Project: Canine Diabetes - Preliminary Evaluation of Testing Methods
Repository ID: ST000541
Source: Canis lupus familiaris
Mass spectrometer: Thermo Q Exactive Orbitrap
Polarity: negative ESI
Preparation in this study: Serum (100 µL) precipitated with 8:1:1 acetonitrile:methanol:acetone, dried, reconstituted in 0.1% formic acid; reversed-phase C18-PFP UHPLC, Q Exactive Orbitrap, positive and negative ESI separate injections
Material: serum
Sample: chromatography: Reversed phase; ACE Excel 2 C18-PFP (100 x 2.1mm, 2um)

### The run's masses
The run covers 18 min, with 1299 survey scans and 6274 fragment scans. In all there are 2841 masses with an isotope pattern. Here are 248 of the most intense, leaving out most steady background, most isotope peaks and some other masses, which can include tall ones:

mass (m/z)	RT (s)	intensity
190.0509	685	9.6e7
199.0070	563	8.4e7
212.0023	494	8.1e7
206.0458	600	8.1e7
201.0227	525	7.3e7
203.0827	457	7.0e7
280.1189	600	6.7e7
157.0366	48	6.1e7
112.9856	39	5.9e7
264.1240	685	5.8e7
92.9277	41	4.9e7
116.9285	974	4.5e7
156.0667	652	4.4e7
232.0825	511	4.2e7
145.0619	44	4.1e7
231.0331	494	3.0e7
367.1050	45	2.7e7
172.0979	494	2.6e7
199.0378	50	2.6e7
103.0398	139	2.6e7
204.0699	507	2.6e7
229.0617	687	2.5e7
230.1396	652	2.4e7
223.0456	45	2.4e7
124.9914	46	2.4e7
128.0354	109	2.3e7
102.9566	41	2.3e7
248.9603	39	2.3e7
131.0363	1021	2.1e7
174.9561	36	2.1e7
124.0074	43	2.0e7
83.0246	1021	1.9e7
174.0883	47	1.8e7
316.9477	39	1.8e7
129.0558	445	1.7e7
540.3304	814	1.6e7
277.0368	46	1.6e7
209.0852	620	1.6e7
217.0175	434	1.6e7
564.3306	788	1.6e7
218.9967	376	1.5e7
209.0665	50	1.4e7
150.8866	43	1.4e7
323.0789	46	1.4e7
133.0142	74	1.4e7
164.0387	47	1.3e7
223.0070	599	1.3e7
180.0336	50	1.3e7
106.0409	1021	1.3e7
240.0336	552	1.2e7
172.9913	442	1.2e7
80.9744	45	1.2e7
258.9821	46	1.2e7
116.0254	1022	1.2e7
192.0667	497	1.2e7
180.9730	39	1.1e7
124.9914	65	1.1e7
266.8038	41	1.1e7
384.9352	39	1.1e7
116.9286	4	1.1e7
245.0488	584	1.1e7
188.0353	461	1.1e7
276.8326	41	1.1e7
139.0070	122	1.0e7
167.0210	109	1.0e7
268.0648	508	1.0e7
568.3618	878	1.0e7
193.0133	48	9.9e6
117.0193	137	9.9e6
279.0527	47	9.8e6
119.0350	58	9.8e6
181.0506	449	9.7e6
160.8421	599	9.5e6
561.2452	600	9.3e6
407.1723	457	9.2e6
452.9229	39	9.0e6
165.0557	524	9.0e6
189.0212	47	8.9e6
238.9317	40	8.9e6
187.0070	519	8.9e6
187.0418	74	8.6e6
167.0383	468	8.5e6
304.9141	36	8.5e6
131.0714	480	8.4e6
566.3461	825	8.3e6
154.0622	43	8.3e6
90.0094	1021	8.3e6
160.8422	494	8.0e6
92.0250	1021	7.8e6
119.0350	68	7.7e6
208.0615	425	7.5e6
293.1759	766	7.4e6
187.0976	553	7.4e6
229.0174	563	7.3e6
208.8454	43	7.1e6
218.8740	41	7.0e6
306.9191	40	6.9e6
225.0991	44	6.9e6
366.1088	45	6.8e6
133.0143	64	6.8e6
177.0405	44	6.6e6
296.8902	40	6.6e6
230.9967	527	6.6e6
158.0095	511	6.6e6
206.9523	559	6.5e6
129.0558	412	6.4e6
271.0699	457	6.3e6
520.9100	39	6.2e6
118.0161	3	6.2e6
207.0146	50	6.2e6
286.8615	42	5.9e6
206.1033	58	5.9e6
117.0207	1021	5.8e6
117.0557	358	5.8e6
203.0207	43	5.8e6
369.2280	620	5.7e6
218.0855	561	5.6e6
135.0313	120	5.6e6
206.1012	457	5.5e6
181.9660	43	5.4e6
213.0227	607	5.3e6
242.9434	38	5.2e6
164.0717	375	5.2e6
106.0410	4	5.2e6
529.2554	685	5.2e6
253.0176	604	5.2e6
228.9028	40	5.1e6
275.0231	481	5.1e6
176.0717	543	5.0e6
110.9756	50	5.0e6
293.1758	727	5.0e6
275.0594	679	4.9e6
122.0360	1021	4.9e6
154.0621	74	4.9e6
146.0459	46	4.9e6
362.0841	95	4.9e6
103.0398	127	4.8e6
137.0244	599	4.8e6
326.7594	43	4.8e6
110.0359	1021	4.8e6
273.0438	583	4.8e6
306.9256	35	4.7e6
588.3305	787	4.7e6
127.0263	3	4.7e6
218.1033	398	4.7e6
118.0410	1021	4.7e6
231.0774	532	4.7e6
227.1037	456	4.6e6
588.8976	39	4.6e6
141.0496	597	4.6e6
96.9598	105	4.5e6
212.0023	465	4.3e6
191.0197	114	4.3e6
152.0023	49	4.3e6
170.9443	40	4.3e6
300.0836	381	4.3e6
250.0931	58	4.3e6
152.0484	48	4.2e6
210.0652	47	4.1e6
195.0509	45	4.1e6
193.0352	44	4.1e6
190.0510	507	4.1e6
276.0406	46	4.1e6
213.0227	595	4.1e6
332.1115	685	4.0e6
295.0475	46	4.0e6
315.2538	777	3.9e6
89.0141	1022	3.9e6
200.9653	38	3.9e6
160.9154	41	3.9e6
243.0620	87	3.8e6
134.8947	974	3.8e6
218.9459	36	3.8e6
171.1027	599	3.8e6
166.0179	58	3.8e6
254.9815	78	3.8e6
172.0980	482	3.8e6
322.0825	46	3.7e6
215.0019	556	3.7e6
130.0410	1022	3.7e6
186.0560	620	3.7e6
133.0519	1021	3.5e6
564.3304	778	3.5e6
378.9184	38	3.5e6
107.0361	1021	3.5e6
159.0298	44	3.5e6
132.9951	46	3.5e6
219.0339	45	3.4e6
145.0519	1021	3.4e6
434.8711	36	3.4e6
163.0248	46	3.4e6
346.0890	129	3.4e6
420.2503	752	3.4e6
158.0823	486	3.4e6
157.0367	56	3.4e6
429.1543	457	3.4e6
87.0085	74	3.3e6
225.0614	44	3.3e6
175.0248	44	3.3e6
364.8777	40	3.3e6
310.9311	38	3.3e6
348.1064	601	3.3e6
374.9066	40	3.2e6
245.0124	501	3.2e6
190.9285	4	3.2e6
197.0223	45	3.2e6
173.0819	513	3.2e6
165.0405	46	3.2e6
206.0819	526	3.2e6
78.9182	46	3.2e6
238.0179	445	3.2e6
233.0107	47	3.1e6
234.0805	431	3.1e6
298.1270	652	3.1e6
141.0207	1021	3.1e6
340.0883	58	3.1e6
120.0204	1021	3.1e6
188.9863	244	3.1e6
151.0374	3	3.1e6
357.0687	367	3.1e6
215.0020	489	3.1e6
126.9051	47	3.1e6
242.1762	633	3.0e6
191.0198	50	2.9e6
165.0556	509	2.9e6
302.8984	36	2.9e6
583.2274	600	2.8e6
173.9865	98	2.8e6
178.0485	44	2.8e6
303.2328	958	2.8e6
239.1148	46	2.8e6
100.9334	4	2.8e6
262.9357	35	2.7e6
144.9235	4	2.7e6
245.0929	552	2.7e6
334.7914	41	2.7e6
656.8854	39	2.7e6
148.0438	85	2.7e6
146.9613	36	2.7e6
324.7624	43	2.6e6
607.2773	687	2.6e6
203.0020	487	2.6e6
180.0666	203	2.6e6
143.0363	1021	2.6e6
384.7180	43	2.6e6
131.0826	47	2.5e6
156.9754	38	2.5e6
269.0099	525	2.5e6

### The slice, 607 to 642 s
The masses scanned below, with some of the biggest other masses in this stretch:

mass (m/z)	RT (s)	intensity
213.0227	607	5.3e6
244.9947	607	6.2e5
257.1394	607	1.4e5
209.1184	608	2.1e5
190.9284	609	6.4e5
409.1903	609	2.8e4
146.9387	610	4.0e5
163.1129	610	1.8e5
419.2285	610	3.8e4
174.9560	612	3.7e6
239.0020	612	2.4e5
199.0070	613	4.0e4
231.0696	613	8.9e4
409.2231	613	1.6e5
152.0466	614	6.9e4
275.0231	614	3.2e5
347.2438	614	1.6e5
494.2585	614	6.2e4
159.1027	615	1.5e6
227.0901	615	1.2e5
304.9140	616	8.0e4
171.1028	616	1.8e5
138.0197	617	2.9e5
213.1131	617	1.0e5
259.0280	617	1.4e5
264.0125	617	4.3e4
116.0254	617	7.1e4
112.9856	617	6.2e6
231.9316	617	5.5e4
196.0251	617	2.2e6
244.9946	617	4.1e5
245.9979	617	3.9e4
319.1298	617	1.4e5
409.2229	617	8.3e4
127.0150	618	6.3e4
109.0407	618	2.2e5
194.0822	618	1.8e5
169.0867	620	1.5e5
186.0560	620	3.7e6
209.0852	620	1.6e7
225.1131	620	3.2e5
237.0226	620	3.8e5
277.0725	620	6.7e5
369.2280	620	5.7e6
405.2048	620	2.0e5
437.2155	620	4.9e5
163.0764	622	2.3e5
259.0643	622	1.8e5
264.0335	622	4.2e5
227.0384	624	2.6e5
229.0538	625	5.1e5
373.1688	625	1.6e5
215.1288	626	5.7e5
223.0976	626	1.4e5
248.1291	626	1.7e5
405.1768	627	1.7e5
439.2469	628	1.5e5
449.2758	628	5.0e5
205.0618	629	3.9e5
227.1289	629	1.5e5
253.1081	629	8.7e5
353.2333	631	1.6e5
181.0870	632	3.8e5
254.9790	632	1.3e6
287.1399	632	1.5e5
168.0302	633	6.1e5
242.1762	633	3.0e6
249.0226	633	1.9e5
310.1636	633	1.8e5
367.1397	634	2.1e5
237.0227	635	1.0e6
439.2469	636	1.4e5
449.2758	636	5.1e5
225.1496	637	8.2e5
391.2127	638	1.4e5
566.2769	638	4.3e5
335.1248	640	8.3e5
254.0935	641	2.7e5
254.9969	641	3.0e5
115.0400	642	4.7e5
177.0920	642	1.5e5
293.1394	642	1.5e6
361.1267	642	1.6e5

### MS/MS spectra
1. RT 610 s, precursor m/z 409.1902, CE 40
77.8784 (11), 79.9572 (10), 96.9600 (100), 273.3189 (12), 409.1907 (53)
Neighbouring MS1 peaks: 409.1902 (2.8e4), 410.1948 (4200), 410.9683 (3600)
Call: C18H33O8S-; most likely C18H34O8S as [M-H]-. No structure assigned. (p = 0.92). Likely class: Fatty Acyls. This scan alone may not settle the call.
Possible structures for C18H34O8S [M-H]- (probability):
  CCCCCC(O)C(C=CC(O)CCCCCCCC(=O)O)OS(=O)(=O)O (in silico), p=0.08
  CCCCCC(OS(=O)(=O)O)C(O)C=CC(O)CCCCCCCC(=O)O (in silico), p=0.05
  CCCCCC(O)C=CC(O)C(CCCCCCCC(=O)O)OS(=O)(=O)O (in silico), p=0.04
  something else, p=0.83
Fragment ions:
  96.9600: HO4S-
  409.1907: C18H33O8S- (precursor)

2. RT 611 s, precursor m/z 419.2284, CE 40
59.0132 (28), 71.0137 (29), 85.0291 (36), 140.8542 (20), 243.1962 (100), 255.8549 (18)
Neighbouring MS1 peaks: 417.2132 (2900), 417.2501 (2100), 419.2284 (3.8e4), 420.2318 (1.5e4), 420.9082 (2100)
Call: Tentative composition C20H35O9-. (p = 0.74).
Fragment ions:
  59.0132: C2H3O2-
  71.0137: C3H3O2-
  85.0291: C4H5O2-
  243.1962: C14H27O3-

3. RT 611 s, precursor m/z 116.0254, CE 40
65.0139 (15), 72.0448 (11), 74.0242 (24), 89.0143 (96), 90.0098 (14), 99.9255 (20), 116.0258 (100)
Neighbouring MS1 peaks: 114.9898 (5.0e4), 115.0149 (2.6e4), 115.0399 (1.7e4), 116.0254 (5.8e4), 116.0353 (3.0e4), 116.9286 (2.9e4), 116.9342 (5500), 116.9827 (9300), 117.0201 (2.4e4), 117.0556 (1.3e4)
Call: C6H2N3-; most likely C6H3N3 as [M-H]-. No structure assigned. (p = 0.98).
Possible structures for C6H3N3 [M-H]- (probability):
  prop-1-ene-1,1,3-tricarbonitrile, N#CCC=C(C#N)C#N, p=0.11
  1H-pyrrole-3,4-dicarbonitrile, N#Cc1c[nH]cc1C#N, p=0.04
  1H-pyrrole-2,3-dicarbonitrile, N#Cc1cc[nH]c1C#N, p=0.03
  something else, p=0.82
Fragment ions:
  90.0098: C4N3- (C2H2 lost)
  116.0258: C6H2N3- (precursor)

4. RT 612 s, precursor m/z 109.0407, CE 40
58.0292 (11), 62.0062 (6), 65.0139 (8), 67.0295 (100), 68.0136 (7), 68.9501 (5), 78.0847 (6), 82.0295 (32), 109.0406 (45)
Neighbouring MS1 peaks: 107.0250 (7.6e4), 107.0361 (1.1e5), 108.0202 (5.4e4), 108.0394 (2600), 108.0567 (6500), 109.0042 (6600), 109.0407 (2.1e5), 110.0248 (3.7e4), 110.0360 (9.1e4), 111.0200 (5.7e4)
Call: C5H5N2O-; most likely C5H6N2O as [M-H]-. No structure assigned. (p = 0.97).
Possible structures for C5H6N2O [M-H]- (probability):
  N-[(Z)-2-cyanoethenyl]acetamide, CC(=O)NC=CC#N, p=0.30
  N-(1-cyanoethenyl)acetamide, C=C(C#N)NC(C)=O, p=0.12
  1-Acetylimidazole, CC(=O)n1ccnc1, p=0.04
  something else, p=0.54
Fragment ions:
  65.0139: C3HN2- (C2H4O lost)
  67.0295: C3H3N2- (C2H2O lost)
  68.0136: C3H2NO- (C2H3N lost)
  82.0295: C4H4NO- (HCN lost)
  109.0406: C5H5N2O- (precursor)

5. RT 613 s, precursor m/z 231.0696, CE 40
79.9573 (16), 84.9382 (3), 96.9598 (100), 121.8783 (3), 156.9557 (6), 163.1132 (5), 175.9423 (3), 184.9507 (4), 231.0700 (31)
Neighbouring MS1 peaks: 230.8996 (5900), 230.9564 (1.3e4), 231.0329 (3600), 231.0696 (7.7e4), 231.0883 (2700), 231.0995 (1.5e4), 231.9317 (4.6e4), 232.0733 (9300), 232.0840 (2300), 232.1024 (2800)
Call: C10H15O4S-; most likely C10H16O4S as [M-H]-. No structure assigned. (p = 0.84).
Possible structures for C10H16O4S [M-H]- (probability):
  [(3Z,6Z)-deca-3,6,9-trienyl] hydrogen sulfate, C=CCC=CCC=CCCOS(=O)(=O)O, p=0.27
  something else, p=0.73
Fragment ions:
  96.9598: HO4S-
  231.0700: C10H15O4S- (precursor)

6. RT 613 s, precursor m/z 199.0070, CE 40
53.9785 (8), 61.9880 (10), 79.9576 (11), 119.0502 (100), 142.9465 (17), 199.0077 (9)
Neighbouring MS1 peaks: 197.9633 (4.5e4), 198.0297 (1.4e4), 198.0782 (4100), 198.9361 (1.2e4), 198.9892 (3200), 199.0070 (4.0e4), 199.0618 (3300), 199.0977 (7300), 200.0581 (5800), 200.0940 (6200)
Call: Composition C8H7O4S-; not identified further. (p = 1.00). Likely class: Organic sulfuric acids and derivatives.
Fragment ions:
  119.0502: C8H7O- (SO3 lost)
  199.0077: C8H7O4S- (precursor)

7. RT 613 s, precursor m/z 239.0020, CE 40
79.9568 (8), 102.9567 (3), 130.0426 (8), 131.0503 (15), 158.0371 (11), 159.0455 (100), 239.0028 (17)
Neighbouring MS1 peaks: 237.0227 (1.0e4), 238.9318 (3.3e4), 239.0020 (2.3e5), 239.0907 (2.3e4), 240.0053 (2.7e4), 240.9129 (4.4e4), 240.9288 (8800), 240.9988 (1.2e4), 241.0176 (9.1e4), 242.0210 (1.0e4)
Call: C10H7O5S-; most likely C10H8O5S as [M-H]-. No structure assigned. (p = 1.00). Likely class: Naphthalenes.
Fragment ions:
  131.0503: C9H7O-
  158.0371: C10H6O2-•
  159.0455: C10H7O2- (SO3 lost)
  239.0028: C10H7O5S- (precursor)

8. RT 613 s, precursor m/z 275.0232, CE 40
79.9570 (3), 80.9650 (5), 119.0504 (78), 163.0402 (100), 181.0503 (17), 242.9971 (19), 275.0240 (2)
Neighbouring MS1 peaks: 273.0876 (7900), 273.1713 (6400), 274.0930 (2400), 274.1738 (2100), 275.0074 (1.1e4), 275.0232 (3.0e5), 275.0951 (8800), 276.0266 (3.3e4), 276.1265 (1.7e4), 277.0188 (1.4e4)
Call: C10H11O7S-; most likely C10H12O7S as [M-H]-. No structure assigned. (p = 0.99). Likely class: Benzene and substituted derivatives.
Fragment ions:
  80.9650: HO3S-
  119.0504: C8H7O-
  163.0402: C9H7O3-
  181.0503: C9H9O4- (CH2O3S lost)
  242.9971: C9H7O6S- (CH4O lost)
  275.0240: C10H11O7S- (precursor)

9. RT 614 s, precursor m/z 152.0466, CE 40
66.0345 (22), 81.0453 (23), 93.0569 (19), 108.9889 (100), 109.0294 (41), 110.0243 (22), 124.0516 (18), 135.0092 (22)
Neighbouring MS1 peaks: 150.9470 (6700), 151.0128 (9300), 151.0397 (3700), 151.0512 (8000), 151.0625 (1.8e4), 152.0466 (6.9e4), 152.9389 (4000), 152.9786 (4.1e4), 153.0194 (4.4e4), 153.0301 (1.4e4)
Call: Tentative composition C6H6N3O2-. Much of the strong signal is not assigned to this ion.

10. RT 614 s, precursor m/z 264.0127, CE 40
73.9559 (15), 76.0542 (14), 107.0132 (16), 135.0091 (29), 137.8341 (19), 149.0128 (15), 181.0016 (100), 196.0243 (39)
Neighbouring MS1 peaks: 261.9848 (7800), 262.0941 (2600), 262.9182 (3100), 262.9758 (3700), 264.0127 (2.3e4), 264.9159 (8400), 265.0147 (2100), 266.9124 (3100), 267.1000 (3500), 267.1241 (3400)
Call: C9H7NNaO7-; most likely C8H7NO5 as [M-H+HCOONa]-. No structure assigned. This ion alone may not settle the call. (p = 0.86).
Fragment ions:
  196.0243: C8H6NO5- (CHNaO2 lost)

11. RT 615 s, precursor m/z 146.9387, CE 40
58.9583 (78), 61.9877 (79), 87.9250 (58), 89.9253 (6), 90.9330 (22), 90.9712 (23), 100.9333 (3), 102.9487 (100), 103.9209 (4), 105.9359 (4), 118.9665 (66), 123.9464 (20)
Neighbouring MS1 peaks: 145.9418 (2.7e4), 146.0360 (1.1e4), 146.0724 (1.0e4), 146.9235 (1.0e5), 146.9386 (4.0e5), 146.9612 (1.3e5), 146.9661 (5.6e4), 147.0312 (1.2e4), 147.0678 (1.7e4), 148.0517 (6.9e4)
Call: Reads as inorganic or metal-containing ion. (p = 0.80)

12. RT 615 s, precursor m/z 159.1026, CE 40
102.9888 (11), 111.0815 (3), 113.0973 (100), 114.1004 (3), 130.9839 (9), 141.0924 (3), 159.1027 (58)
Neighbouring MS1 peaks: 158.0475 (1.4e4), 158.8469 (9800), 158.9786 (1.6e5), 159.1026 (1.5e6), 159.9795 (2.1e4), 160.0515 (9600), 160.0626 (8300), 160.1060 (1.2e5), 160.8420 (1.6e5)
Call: Tentative composition C8H15O3-. (p = 0.80).
Fragment ions:
  113.0973: C7H13O- (CH2O2 lost)
  159.1027: C8H15O3- (precursor)

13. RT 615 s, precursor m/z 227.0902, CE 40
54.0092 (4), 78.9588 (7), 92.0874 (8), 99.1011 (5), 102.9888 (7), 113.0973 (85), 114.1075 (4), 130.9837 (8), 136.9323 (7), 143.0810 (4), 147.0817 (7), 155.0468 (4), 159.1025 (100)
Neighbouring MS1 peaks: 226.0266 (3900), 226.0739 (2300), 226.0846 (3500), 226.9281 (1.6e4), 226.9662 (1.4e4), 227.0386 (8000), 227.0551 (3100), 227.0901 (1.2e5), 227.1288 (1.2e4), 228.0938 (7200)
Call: Tentative composition C9H16NaO5-. This ion alone may not settle the call. (p = 0.73).
Fragment ions:
  113.0973: C7H13O-
  159.1025: C8H15O3- (CHNaO2 lost)

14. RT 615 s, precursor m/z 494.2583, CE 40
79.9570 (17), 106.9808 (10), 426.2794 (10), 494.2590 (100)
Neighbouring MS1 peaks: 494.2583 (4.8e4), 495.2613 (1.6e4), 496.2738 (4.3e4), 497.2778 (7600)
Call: C26H40NO6S-; most likely C26H41NO6S as [M-H]-. No structure assigned. (p = 0.81). Likely class: Steroids and steroid derivatives. This scan alone may not settle the call.
Fragment ions:
  106.9808: C2H3O3S-
  494.2590: C26H40NO6S- (precursor)

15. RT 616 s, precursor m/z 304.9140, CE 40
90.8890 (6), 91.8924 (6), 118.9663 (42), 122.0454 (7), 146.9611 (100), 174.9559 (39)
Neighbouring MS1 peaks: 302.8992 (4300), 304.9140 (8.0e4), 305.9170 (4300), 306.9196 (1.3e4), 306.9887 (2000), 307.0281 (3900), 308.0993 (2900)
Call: Reads as inorganic or metal-containing ion. (p = 0.80)

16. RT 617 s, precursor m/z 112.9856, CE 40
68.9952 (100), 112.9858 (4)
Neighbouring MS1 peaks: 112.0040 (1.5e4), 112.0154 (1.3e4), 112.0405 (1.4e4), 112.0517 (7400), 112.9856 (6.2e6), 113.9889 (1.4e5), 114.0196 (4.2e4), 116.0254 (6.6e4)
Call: Likely Trifluoroacetic acid, O=C(O)C(F)(F)F (C2HF3O2, [M-H]-). (p = 0.81). Likely class: Carboxylic acids and derivatives.
Possible structures for C2HF3O2 [M-H]- (probability):
  Trifluoroacetic acid, O=C(O)C(F)(F)F, p=0.81
  something else, p=0.19
Fragment ions:
  68.9952: CF3- (CO2 lost)
  112.9858: C2F3O2- (precursor)

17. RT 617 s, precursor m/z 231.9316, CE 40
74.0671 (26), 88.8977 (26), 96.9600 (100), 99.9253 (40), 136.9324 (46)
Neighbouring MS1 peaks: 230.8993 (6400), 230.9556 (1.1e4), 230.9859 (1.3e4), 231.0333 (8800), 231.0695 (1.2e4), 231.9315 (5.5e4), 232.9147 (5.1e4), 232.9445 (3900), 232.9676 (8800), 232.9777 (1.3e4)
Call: Reads as inorganic or metal-containing ion. (p = 0.65)

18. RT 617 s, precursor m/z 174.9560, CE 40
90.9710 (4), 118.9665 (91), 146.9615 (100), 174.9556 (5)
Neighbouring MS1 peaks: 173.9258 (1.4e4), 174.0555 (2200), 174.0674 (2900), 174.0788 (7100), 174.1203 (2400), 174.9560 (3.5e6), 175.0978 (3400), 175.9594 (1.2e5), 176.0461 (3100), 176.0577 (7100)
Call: Probably not a sample metabolite as such: calcium adduct ion, CaC3H3O6-. (p = 0.89)

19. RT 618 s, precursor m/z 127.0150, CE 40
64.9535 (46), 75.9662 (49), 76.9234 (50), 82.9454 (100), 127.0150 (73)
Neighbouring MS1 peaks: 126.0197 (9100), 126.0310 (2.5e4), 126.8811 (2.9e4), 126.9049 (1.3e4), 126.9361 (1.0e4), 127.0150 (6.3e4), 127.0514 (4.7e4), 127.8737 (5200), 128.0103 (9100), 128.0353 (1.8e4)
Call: Tentative composition C4H3N2O3-. The spectrum may be mixed.

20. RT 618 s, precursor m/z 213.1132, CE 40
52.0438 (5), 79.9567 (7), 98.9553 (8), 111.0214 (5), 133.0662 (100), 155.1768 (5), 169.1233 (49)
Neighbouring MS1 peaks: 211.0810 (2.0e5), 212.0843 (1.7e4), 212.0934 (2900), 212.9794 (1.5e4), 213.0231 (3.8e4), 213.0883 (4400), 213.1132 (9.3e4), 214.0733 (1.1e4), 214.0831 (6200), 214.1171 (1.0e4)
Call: Composition C11H17O4-; not identified further. (p = 0.94).
Fragment ions:
  133.0662: C9H9O-
  169.1233: C10H17O2- (CO2 lost)

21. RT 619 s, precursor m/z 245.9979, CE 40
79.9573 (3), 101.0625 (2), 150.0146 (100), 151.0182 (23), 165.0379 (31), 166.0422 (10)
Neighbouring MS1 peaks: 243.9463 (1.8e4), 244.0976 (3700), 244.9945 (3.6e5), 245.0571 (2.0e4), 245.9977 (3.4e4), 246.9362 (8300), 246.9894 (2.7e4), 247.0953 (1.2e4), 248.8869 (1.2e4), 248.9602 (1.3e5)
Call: C9H9O4S2-; most likely C9H10O4S2 as [M-H]-. No structure assigned. (p = 0.93) Likely class: Organic sulfuric acids and derivatives. The selected precursor is its M+1 isotope peak.

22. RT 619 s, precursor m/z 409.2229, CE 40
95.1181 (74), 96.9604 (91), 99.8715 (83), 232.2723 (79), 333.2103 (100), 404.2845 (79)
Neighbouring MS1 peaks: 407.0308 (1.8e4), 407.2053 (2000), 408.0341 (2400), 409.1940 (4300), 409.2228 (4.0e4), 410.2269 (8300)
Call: Tentative composition C22H33O7-. Much of the strong signal is not assigned to this ion.

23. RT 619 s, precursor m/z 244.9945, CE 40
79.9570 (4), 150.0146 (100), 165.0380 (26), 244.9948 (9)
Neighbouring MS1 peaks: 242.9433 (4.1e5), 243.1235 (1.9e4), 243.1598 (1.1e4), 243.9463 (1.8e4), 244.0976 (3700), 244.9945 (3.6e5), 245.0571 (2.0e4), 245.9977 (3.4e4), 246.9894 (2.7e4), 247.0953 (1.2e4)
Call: C9H9O4S2-; most likely C9H10O4S2 as [M-H]-. No structure assigned. (p = 0.99). Likely class: Organic sulfuric acids and derivatives.
Possible structures for C9H10O4S2 [M-H]- (probability):
  CSC=Cc1ccc(OS(=O)(=O)O)cc1 (in silico), p=0.23
  something else, p=0.77
Fragment ions:
  150.0146: C8H6OS-•
  165.0380: C9H9OS- (SO3 lost)
  244.9948: C9H9O4S2- (precursor)

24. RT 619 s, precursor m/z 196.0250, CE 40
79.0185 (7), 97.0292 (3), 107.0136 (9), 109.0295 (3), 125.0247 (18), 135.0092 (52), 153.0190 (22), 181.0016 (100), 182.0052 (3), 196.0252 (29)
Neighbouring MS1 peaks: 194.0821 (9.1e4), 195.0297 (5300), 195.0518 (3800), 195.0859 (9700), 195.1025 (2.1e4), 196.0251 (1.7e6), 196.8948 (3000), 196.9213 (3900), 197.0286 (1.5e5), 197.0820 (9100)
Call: Elutes with scan 10, and together they fit one molecule, C8H7NO5, as [M-H+HCOONa]- there and [M-H]- here. That would make the ion C8H6NO5-.
Possible structures for C8H7NO5 [M-H]- (probability):
  5-Nitrovanillin, COc1cc(C=O)cc([N+](=O)[O-])c1O, p=0.57
  something else, p=0.43
Fragment ions:
  79.0185: C5H3O-
  125.0247: C6H5O3- (C2HNO2 lost)
  153.0190: C7H5O4- (HNCO lost)
  196.0252: C8H6NO5- (precursor)

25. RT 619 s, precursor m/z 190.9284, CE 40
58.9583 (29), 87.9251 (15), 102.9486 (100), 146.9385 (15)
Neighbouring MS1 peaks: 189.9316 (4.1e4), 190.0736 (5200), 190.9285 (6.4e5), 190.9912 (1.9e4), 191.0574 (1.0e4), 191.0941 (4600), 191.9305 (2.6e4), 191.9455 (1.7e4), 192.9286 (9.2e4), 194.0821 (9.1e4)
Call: Reads as inorganic or metal-containing ion. (p = 0.80)

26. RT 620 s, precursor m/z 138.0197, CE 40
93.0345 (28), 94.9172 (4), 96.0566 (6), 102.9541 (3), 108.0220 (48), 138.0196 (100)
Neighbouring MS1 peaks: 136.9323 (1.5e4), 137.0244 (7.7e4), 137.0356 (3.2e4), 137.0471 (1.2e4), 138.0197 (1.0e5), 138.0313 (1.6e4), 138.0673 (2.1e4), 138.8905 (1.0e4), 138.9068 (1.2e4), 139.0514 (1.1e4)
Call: C6H4NO3-; most likely C6H5NO3 as [M-H]-. No structure assigned.

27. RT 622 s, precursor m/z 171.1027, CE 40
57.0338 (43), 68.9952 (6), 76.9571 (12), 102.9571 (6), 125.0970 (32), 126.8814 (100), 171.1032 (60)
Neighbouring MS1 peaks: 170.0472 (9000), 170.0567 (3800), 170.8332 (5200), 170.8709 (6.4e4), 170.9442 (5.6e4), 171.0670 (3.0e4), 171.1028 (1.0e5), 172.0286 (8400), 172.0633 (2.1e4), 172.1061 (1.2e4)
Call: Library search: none. No formula scored well. Neutral losses: CH2O2 to 125.0970. The spectrum may be mixed.

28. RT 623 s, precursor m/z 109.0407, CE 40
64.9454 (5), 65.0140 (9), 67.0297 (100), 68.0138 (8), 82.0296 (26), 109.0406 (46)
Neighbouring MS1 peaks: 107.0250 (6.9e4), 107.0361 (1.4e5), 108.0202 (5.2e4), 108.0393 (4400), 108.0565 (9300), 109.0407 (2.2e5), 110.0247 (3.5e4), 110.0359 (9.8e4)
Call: Composition C5H5N2O-; not identified further. (p = 1.00).
Fragment ions:
  65.0140: C3HN2- (C2H4O lost)
  67.0297: C3H3N2- (C2H2O lost)
  68.0138: C3H2NO- (C2H3N lost)
  82.0296: C4H4NO- (HCN lost)
  109.0406: C5H5N2O- (precursor)

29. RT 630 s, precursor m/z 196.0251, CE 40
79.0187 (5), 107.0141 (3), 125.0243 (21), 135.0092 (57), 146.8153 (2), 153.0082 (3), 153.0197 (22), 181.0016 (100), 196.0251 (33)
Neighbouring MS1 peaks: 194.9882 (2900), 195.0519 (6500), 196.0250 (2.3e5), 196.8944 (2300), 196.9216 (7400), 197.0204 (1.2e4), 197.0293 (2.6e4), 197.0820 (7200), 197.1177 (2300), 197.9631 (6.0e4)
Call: This mass peaks at the same time as that of scan 10, and the two masses fit one molecule, C8H7NO5, as [M-H+HCOONa]- there and [M-H]- here. That would make the ion C8H6NO5-.
Possible structures for C8H7NO5 [M-H]- (probability):
  5-Nitrovanillin, COc1cc(C=O)cc([N+](=O)[O-])c1O, p=0.57
  something else, p=0.43
Fragment ions:
  79.0187: C5H3O-
  125.0243: C6H5O3- (C2HNO2 lost)
  153.0197: C7H5O4- (HNCO lost)
  196.0251: C8H6NO5- (precursor)

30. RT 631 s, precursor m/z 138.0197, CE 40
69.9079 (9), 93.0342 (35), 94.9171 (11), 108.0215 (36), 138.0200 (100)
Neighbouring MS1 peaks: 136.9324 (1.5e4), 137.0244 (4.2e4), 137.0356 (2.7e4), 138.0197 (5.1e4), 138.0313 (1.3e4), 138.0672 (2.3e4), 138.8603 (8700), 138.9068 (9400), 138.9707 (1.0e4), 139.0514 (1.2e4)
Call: C6H4NO3-; most likely C6H5NO3 as [M-H]-. No structure assigned.

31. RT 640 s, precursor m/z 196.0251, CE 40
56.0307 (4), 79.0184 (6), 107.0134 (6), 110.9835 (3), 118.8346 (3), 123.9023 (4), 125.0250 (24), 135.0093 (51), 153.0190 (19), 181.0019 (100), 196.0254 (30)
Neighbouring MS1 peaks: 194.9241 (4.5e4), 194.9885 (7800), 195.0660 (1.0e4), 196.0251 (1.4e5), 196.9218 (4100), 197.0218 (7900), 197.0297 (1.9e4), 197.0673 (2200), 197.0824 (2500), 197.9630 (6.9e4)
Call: This mass peaks at the same time as that of scan 10, and the two masses fit one molecule, C8H7NO5, as [M-H+HCOONa]- there and [M-H]- here. So this ion is probably C8H6NO5-.
Possible structures for C8H7NO5 [M-H]- (probability):
  5-Nitrovanillin, COc1cc(C=O)cc([N+](=O)[O-])c1O, p=0.57
  something else, p=0.43
Fragment ions:
  79.0184: C5H3O-
  125.0250: C6H5O3- (C2HNO2 lost)
  153.0190: C7H5O4- (HNCO lost)
  196.0254: C8H6NO5- (precursor)

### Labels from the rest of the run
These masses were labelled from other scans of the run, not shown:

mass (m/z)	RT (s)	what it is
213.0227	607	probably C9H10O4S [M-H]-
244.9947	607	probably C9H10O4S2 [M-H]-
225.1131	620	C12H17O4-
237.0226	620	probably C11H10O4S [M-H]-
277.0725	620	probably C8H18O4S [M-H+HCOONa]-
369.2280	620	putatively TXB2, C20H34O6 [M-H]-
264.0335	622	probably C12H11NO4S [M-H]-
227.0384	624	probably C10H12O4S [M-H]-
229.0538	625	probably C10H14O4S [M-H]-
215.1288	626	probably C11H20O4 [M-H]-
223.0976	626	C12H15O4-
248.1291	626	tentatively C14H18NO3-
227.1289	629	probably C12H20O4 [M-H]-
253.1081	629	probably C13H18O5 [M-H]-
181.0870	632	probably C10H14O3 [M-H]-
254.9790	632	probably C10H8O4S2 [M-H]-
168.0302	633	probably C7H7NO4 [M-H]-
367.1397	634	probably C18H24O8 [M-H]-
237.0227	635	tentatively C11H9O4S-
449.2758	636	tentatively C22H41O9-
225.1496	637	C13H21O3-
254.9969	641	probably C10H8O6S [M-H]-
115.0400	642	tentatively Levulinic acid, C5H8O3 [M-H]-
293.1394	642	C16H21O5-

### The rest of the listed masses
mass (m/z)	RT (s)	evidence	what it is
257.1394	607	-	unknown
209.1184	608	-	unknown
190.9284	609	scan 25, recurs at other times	probably an inorganic or metal-containing ion (perhaps background, or a peak's tail)
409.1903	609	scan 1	probably C18H34O8S [M-H]-
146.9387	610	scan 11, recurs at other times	probably an inorganic or metal-containing ion (perhaps background, or a peak's tail)
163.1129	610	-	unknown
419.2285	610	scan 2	tentatively C20H35O9-
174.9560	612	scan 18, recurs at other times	probably a calcium adduct ion (perhaps background, or a peak's tail)
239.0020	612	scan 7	probably C10H8O5S [M-H]-
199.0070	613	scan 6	C8H7O4S-
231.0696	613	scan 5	probably C10H16O4S [M-H]-
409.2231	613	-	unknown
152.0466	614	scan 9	tentatively C6H6N3O2- (the spectrum may be mixed)
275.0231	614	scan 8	probably C10H12O7S [M-H]-
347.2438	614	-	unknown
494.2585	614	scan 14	probably C26H41NO6S [M-H]-
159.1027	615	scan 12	tentatively C8H15O3-
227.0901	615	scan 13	tentatively C9H16NaO5-
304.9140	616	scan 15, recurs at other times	probably an inorganic or metal-containing ion (perhaps background, or a peak's tail)
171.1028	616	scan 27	unknown
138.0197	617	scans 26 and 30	probably C6H5NO3 [M-H]-
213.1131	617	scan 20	C11H17O4-
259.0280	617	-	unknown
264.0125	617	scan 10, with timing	probably [M-H+HCOONa]- of the molecule that gives 196.0251 (C8H7NO5)
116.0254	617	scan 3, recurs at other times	probably C6H3N3 [M-H]- (perhaps background, or a peak's tail)
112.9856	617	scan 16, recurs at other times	likely Trifluoroacetic acid, C2HF3O2 [M-H]-, usually a lab contaminant (perhaps background, or a peak's tail)
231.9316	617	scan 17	probably an inorganic or metal-containing ion
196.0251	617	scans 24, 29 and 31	probably C8H7NO5 [M-H]-
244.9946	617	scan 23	probably C9H10O4S2 [M-H]-
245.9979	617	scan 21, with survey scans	probably an isotope peak of 244.9946
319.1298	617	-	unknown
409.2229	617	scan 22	tentatively C22H33O7- (the spectrum may be mixed)
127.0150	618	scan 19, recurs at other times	tentatively C4H3N2O3- (the spectrum may be mixed) (perhaps background, or a peak's tail)
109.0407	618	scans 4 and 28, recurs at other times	probably C5H6N2O [M-H]- (perhaps background, or a peak's tail)
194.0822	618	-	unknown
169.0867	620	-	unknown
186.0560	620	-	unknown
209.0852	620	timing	probably [M-H]- of the molecule that gives 277.0725 (C8H18O4S)
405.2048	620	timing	probably [M+Cl]- of the molecule that gives 369.2280 (putatively TXB2)
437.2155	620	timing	probably [M-H+HCOONa]- of the molecule that gives 369.2280 (putatively TXB2)
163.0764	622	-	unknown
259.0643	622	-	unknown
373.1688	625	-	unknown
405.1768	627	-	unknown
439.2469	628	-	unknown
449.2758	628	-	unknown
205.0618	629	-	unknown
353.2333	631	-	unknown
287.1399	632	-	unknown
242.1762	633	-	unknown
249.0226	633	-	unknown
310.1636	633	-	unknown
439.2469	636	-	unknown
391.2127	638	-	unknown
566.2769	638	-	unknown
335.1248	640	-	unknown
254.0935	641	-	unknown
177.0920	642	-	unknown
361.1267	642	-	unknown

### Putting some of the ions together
- At 617 s, 2 masses probably come from one molecule, C8H7NO5: 196.0251 [M-H]- and 264.0125 [M-H+HCOONa]-.
- At 620 s, 3 masses probably come from one molecule, putatively TXB2 (C20H34O6): 369.2280 [M-H]-, 405.2048 [M+Cl]- and 437.2155 [M-H+HCOONa]-.
- At 620 s, 2 masses probably come from one molecule, C8H18O4S: 277.0725 [M-H+HCOONa]- and 209.0852 [M-H]-.